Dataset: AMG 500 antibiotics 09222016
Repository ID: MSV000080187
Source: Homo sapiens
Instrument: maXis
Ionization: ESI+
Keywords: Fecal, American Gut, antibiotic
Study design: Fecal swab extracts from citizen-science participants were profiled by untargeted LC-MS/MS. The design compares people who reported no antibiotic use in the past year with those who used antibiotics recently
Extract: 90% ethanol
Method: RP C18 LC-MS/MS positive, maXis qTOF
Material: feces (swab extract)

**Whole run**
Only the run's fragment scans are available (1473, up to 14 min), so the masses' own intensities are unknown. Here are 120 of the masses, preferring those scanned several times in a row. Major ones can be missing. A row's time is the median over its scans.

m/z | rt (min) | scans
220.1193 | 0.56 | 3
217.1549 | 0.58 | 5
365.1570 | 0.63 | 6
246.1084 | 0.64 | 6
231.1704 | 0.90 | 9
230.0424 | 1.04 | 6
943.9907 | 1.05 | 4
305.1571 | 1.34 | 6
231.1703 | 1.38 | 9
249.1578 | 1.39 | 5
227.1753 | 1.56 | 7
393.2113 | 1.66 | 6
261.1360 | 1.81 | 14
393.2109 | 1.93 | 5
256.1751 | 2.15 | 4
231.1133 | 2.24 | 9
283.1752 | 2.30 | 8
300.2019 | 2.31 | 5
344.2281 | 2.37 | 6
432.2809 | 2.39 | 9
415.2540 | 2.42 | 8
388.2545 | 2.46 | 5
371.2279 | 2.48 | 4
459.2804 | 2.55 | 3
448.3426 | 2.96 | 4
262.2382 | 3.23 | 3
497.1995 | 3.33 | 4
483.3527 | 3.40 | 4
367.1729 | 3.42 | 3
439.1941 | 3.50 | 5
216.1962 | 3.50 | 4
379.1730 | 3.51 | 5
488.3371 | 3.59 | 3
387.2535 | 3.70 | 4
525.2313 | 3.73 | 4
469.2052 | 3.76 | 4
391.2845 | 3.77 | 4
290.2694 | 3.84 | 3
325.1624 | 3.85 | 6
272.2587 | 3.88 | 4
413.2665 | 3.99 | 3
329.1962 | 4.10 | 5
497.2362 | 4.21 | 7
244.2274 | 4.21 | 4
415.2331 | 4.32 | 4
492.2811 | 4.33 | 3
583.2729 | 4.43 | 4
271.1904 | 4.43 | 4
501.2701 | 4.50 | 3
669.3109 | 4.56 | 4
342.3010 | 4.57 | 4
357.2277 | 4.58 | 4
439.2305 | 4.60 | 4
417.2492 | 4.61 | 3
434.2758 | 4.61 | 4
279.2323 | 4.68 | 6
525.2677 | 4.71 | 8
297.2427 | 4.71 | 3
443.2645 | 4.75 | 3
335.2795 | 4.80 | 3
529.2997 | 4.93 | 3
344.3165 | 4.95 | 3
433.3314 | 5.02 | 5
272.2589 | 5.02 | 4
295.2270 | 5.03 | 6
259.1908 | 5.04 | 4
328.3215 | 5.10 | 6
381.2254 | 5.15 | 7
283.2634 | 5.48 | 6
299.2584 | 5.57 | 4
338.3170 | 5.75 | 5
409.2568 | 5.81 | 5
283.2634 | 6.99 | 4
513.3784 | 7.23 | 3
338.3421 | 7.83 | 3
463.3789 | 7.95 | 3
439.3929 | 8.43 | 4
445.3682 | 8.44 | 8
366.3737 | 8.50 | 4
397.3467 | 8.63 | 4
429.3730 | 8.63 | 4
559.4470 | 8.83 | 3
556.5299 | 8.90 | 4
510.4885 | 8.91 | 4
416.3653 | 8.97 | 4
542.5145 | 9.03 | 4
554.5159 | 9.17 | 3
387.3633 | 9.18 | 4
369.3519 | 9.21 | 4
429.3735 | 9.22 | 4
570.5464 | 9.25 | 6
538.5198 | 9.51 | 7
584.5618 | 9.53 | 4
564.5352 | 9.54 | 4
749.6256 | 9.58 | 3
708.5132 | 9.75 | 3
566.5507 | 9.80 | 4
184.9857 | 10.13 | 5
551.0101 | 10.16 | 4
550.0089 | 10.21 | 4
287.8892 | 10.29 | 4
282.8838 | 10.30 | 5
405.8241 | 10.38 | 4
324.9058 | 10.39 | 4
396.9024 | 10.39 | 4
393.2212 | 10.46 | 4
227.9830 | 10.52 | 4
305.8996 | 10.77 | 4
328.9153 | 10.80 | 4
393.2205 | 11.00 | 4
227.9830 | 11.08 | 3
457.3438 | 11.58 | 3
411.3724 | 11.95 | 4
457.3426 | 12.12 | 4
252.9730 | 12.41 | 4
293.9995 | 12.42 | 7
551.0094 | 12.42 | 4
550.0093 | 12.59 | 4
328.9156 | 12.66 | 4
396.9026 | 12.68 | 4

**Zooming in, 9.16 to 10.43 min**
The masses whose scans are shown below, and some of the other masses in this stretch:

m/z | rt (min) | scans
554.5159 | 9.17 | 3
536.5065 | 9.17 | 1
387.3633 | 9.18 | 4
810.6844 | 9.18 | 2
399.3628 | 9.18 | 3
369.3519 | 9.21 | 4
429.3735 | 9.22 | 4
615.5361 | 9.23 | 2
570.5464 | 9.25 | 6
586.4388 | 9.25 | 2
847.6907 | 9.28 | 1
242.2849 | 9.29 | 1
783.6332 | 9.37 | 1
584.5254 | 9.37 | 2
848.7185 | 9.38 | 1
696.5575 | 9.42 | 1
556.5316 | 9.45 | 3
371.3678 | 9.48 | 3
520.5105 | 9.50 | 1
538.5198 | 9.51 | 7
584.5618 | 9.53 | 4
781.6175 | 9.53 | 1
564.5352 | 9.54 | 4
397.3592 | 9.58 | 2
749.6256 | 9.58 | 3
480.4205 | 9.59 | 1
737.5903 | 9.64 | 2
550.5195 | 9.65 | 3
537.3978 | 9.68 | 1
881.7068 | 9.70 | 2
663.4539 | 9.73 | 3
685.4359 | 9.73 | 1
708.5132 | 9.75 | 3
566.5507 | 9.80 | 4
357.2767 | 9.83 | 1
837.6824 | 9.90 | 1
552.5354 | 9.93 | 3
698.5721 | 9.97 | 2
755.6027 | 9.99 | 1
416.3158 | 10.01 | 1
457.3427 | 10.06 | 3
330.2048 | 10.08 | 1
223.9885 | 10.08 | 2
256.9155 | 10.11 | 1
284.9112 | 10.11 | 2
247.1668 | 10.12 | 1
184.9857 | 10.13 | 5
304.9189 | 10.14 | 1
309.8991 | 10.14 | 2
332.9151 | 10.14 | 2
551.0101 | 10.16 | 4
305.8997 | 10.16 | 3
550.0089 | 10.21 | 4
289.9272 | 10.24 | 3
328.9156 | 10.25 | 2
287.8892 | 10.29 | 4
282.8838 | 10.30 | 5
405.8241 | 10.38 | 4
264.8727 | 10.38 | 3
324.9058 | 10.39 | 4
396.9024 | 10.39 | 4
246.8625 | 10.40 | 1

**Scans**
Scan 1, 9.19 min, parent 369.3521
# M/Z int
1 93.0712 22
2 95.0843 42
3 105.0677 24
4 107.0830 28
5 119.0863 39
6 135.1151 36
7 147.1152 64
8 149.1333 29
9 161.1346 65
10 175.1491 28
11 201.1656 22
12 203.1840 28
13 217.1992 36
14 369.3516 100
Tentative composition C27H45+. Possibly formed in the source. Some main peaks are unassigned, so the spectrum may be mixed.

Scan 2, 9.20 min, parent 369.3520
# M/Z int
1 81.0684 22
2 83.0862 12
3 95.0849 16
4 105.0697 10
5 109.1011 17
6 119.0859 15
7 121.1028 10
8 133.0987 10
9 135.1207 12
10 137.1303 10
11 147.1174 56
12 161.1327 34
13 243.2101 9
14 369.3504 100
The ion is C27H45+. This scan alone may not settle the call.
Peak formulas, by exact mass: 83.0862 = C6H11+; 95.0849 = C7H11+; 105.0697 = C8H9+; 109.1011 = C8H13+; 119.0859 = C9H11+; 147.1174 = C11H15+; 161.1327 = C12H17+; 243.2101 = C18H27+ (loss of C9H18); 369.3504 = C27H45+ precursor

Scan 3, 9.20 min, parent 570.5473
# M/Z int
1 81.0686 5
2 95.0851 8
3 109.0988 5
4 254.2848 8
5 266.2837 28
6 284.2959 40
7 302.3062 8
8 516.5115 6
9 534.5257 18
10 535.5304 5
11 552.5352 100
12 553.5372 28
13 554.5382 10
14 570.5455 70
Tentatively the lipid Cer 35:0;O3 (C35H71NO4, [M+H]+).
Peak formulas, by exact mass: 95.0851 = C7H11+; 266.2837 = C18H36N+; 516.5115 = C35H66NO+ (loss of 3 H2O); 552.5352 = C35H70NO3+ (loss of H2O)

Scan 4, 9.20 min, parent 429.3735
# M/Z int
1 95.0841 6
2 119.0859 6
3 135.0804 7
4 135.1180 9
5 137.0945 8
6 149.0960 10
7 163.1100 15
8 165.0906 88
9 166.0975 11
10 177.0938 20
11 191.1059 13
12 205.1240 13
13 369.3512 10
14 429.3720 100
The ion is C29H49O2+. This scan alone may not settle the call.
Peak formulas, by exact mass: 119.0859 = C9H11+; 135.0804 = C9H11O+; 149.0960 = C10H13O+; 165.0906 = C10H13O2+; 166.0975 = C10H14O2+•; 191.1059 = C12H15O2+; 369.3512 = C27H45+ (loss of C2H4O2); 429.3720 = C29H49O2+ precursor

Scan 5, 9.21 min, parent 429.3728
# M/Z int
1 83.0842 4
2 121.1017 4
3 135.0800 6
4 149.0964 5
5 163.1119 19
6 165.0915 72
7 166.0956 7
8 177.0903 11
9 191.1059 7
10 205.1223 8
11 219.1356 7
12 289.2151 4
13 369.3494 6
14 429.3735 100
Likely formula C29H48O2 ([M+H]+, ion C29H49O2+). Likely class: Prenol lipids.
Peak formulas, by exact mass: 121.1017 = C9H13+; 135.0800 = C9H11O+; 149.0964 = C10H13O+; 163.1119 = C11H15O+; 165.0915 = C10H13O2+; 177.0903 = C11H13O2+; 191.1059 = C12H15O2+; 205.1223 = C13H17O2+; 289.2151 = C19H29O2+ (loss of C10H20); 429.3735 = C29H49O2+ precursor

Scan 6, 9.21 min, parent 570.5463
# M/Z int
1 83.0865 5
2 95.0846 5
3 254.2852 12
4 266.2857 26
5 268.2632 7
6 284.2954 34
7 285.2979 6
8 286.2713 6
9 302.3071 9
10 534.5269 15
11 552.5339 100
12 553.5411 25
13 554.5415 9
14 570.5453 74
Tentatively the lipid Cer 35:0;O3 (C35H71NO4, [M+H]+).
Peak formulas, by exact mass: 95.0846 = C7H11+; 268.2632 = C17H34NO+; 552.5339 = C35H70NO3+ (loss of H2O); 570.5453 = C35H72NO4+ precursor

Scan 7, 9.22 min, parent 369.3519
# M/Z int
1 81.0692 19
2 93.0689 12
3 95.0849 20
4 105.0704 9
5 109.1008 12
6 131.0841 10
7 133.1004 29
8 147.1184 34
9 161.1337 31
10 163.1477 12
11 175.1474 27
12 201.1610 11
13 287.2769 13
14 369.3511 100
The ion is C27H45+. Possibly formed in the source.

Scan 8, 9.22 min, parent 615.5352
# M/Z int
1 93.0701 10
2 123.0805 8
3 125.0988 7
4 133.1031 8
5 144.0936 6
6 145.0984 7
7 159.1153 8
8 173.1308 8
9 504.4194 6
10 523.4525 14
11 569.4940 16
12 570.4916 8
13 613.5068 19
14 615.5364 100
Tentative composition C40H71O4+.

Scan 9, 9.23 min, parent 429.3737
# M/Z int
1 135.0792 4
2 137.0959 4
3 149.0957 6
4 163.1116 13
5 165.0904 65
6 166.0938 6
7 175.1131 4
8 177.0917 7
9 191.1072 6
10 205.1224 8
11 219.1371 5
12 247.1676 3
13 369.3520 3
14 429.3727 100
Likely formula C29H48O2 ([M+H]+, ion C29H49O2+).
Peak formulas, by exact mass: 135.0792 = C9H11O+; 137.0959 = C9H13O+; 149.0957 = C10H13O+; 163.1116 = C11H15O+; 165.0904 = C10H13O2+; 191.1072 = C12H15O2+; 205.1224 = C13H17O2+; 219.1371 = C14H19O2+; 369.3520 = C27H45+ (loss of C2H4O2); 429.3727 = C29H49O2+ precursor

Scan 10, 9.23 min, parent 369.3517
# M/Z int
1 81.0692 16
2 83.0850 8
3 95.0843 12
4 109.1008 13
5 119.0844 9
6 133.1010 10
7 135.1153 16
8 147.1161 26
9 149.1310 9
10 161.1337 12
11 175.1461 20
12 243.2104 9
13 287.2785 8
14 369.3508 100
The ion is C27H45+. Possibly formed in the source.

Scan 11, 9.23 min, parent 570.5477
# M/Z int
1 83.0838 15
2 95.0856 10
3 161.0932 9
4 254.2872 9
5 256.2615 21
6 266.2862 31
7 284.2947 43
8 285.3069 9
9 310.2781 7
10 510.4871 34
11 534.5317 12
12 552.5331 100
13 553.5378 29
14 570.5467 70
Tentative composition C35H72NO4+. This scan alone may not settle the call.
Peak formulas, by exact mass: 95.0856 = C7H11+; 284.2947 = C18H38NO+; 510.4871 = C32H64NO3+ (loss of C3H8O); 552.5331 = C35H70NO3+ (loss of H2O); 570.5467 = C35H72NO4+ precursor

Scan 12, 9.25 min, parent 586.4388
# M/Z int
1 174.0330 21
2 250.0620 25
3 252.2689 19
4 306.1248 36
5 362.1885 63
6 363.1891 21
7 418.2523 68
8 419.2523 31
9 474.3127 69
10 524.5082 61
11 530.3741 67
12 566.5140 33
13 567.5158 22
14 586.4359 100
Likely formula C36H60NO3P ([M+H]+, ion C36H61NO3P+).

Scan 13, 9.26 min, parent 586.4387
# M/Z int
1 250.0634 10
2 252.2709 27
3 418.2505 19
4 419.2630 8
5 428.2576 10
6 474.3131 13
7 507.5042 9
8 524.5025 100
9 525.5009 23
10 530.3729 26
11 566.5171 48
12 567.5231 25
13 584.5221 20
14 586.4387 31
Tentative composition C36H61NO3P+. This scan alone may not settle the call. Some main peaks are unassigned, so the spectrum may be mixed.

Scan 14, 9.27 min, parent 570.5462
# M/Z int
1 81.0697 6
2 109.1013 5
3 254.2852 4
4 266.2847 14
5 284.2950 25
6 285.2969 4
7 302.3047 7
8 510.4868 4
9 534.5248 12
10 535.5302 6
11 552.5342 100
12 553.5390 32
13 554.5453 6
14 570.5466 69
Tentatively the lipid Cer 35:0;O3 (C35H71NO4, [M+H]+).
Peak formulas, by exact mass: 81.0697 = C6H9+; 109.1013 = C8H13+; 284.2950 = C18H38NO+; 302.3047 = C18H40NO2+; 510.4868 = C32H64NO3+ (loss of C3H8O); 534.5248 = C35H68NO2+ (loss of 2 H2O); 552.5342 = C35H70NO3+ (loss of H2O); 570.5466 = C35H72NO4+ precursor

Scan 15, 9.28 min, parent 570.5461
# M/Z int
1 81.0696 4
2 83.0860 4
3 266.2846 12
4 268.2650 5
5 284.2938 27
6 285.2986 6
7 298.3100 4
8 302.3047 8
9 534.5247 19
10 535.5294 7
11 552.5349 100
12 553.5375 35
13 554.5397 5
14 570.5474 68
Tentatively the lipid Cer 35:0;O3 (C35H71NO4, [M+H]+).
Peak formulas, by exact mass: 266.2846 = C18H36N+; 284.2938 = C18H38NO+; 302.3047 = C18H40NO2+; 534.5247 = C35H68NO2+ (loss of 2 H2O); 552.5349 = C35H70NO3+ (loss of H2O)

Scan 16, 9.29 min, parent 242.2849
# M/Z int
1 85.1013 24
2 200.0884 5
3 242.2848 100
Tentative composition C16H36N+. Likely class: Organonitrogen compounds. This scan alone may not settle the call.
Peak formulas, by exact mass: 85.1013 = C6H13+ (loss of C10H23N); 242.2848 = C16H36N+ precursor

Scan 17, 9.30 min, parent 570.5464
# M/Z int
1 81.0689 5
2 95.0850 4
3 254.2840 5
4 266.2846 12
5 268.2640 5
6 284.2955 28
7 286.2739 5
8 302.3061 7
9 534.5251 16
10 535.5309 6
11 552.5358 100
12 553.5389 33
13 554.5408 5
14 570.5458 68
The ion is C35H72NO4+.

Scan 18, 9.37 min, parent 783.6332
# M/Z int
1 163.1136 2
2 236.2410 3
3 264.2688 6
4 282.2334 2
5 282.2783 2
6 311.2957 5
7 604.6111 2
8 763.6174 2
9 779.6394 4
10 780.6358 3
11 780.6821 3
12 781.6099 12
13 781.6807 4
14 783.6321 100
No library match. Formula: undetermined.

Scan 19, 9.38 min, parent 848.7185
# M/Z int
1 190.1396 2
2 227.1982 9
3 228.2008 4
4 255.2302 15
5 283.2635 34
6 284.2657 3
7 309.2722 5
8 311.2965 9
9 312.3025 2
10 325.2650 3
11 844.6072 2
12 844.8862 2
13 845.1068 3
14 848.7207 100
The ion is C48H98NO10+. This scan alone may not settle the call.

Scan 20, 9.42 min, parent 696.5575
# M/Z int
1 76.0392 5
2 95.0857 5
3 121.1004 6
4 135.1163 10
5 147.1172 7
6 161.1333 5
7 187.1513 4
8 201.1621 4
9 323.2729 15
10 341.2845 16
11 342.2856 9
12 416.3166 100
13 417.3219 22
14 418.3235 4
The ion is C44H74NO5+.

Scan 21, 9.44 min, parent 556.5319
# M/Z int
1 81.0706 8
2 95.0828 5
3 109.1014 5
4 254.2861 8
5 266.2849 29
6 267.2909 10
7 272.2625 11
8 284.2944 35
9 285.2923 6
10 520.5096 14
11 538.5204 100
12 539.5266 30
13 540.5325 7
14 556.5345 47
The ion is C34H70NO4+.

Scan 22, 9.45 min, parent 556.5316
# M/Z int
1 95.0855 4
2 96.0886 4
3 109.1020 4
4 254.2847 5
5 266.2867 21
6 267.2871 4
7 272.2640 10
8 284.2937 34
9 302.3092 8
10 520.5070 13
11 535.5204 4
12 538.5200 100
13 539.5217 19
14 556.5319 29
Tentatively the lipid Cer 34:0;O3 (C34H69NO4, [M+H]+). This scan alone may not settle the call.
Peak formulas, by exact mass: 95.0855 = C7H11+; 254.2847 = C17H36N+; 284.2937 = C18H38NO+; 520.5070 = C34H66NO2+ (loss of 2 H2O); 538.5200 = C34H68NO3+ (loss of H2O); 556.5319 = C34H70NO4+ precursor

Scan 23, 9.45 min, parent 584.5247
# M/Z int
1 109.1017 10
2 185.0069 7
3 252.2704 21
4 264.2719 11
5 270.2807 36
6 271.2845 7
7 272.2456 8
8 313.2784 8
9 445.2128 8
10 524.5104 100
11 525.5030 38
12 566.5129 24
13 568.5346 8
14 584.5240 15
Tentative composition C35H70NO5+. Some main peaks are unassigned, so the spectrum may be mixed.

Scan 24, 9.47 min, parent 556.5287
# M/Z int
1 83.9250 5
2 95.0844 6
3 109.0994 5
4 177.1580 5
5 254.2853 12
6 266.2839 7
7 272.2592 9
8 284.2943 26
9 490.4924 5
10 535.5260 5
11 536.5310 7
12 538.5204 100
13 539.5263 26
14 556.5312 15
Tentative composition C34H70NO4+.

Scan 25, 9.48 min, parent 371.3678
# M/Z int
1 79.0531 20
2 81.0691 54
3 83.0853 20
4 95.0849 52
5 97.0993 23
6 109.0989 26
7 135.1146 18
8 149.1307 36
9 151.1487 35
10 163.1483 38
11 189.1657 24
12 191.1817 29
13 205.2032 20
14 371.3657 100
The ion is C27H47+. This scan alone may not settle the call.

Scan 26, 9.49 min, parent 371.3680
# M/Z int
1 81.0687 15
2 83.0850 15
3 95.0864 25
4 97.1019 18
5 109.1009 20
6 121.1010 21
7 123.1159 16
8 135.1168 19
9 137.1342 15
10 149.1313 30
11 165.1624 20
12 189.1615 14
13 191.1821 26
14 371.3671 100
Tentative composition C27H47+.

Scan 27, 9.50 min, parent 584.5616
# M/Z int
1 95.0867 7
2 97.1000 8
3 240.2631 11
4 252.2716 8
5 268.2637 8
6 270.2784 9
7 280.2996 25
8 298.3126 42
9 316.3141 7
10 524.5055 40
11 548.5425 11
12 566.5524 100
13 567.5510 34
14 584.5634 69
The ion is C36H74NO4+. This scan alone may not settle the call.

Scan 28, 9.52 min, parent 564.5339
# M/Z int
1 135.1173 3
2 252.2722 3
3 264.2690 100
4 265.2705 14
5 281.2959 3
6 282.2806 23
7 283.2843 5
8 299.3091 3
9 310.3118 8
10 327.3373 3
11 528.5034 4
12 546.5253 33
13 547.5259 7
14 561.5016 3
The ion is C36H70NO3+. This scan alone may not settle the call.

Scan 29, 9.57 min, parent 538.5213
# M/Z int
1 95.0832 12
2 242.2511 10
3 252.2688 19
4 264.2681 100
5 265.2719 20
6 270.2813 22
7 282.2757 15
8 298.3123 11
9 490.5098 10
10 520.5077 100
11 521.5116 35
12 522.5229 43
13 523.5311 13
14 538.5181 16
Tentatively the lipid Cer 34:1;O2 (C34H67NO3, [M+H]+). This scan alone may not settle the call.
Peak formulas, by exact mass: 252.2688 = C17H34N+; 264.2681 = C18H34N+; 520.5077 = C34H66NO2+ (loss of H2O)

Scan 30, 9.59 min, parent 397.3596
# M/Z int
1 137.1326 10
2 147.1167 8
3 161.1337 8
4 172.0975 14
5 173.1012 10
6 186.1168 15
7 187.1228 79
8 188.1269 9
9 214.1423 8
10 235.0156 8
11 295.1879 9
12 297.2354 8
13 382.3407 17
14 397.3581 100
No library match. Formula: undetermined. By mass alone: 147.1167 C11H15+, 137.1326 C10H17+.

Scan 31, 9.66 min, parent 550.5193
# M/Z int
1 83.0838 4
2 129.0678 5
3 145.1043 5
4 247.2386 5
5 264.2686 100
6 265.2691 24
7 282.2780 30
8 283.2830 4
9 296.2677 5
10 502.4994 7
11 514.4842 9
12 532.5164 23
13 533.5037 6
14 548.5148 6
Level 3: Cer 18:1;O2/17:1 | C35H67NO3 | [M+H]+.
Peak formulas, by exact mass: 264.2686 = C18H34N+; 282.2780 = C18H36NO+

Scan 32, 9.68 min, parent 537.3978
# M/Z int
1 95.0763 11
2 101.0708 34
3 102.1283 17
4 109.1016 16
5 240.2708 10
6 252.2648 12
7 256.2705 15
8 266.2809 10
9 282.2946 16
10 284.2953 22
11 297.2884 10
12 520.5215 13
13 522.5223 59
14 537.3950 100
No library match. Formula: undetermined. By mass alone: 101.0708 C4H9N2O+.

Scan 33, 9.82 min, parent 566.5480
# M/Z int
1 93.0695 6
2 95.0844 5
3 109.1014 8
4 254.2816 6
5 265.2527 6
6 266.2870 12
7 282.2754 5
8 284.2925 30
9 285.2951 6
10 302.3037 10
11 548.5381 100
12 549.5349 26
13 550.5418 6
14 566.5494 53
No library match. Formula: undetermined. By mass alone: 109.1014 C8H13+, 93.0695 C7H9+.

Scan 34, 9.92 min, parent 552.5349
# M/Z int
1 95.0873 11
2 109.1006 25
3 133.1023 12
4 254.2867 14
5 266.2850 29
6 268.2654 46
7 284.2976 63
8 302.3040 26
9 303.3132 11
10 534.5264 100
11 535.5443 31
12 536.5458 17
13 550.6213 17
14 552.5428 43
The ion is C35H70NO3+.

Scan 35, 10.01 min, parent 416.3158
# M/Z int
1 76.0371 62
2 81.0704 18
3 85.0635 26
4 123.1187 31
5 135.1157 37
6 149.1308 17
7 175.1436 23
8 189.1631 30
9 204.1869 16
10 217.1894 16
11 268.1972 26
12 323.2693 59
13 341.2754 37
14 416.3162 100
Tentative composition C26H42NO3+. Some main peaks are unassigned, so the spectrum may be mixed.

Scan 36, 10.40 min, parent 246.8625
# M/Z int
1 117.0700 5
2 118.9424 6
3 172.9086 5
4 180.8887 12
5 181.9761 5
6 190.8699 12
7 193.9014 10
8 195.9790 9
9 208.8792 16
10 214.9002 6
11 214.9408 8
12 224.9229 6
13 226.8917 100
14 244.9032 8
Likely inorganic or metal-containing ion.

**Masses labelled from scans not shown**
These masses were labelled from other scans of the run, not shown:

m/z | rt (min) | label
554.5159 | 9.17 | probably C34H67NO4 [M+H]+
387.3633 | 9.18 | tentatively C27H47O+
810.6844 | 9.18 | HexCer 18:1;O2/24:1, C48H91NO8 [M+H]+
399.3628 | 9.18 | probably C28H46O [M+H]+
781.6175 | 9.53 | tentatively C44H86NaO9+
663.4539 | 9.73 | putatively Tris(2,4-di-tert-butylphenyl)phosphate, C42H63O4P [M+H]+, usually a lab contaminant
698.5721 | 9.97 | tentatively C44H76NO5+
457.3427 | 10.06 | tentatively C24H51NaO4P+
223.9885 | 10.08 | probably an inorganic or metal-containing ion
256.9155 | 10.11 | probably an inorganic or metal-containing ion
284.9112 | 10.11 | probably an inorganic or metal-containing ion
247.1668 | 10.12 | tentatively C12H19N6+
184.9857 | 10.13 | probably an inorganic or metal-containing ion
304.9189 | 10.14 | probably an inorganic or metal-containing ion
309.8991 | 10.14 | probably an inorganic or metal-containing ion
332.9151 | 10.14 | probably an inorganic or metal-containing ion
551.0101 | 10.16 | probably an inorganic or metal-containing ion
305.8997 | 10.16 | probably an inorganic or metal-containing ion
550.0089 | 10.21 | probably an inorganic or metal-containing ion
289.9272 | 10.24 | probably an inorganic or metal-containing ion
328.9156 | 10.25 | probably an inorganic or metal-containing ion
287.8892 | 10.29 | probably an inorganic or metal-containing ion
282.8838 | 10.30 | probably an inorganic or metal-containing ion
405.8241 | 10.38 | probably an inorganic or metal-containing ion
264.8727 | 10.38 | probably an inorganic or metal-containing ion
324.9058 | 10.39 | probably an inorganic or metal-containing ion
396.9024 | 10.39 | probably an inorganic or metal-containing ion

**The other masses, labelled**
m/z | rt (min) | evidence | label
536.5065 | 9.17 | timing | probably [M+H-H2O]+ of the molecule that gives 554.5159 (C34H67NO4)
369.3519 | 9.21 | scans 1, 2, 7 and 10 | tentatively C27H45+ (the spectrum may be mixed)
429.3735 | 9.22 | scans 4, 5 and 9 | probably C29H48O2 [M+H]+
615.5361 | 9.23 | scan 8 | tentatively C40H71O4+
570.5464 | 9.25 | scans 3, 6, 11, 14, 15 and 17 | tentatively Cer 35:0;O3, C35H71NO4 [M+H]+
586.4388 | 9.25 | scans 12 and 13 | probably C36H60NO3P [M+H]+
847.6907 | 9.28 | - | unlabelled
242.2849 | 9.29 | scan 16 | tentatively C16H36N+
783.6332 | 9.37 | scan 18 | unlabelled
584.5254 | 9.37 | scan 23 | tentatively C35H70NO5+ (the spectrum may be mixed)
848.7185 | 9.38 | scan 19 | probably C48H98NO10+
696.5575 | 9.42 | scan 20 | probably C44H74NO5+
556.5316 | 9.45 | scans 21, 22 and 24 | tentatively Cer 34:0;O3, C34H69NO4 [M+H]+
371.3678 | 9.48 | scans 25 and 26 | probably C27H47+
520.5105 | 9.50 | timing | probably [M+H-H2O]+ of the molecule that gives 538.5198 (tentatively Cer 34:1;O2)
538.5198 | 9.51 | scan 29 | tentatively Cer 34:1;O2, C34H67NO3 [M+H]+
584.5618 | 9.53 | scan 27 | probably C36H74NO4+
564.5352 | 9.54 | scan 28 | probably C36H70NO3+
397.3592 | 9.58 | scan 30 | unlabelled
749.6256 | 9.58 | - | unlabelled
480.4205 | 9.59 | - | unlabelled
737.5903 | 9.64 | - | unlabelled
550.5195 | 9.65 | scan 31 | Cer 18:1;O2/17:1, C35H67NO3 [M+H]+
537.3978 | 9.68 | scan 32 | unlabelled
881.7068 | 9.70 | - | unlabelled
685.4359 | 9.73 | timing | probably [M+Na]+ of the molecule that gives 663.4539 (putatively Tris(2,4-di-tert-butylphenyl)phosphate), usually a lab contaminant
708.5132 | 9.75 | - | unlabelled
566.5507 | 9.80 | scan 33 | unlabelled
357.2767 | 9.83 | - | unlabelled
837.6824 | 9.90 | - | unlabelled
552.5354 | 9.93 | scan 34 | probably C35H70NO3+
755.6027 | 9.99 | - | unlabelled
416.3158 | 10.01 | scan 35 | tentatively C26H42NO3+ (the spectrum may be mixed)
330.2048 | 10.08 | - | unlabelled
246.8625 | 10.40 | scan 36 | probably an inorganic or metal-containing ion

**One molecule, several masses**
- At 9.17 min, 2 masses probably come from one molecule, C34H67NO4: 554.5159 [M+H]+ and 536.5065 [M+H-H2O]+.
- At 9.51 min, 2 masses probably come from one molecule, tentatively Cer 34:1;O2 (C34H67NO3): 538.5198 [M+H]+ and 520.5105 [M+H-H2O]+.
- At 9.73 min, 2 masses probably come from one molecule, putatively Tris(2,4-di-tert-butylphenyl)phosphate (C42H63O4P), usually a lab contaminant: 663.4539 [M+H]+ and 685.4359 [M+Na]+.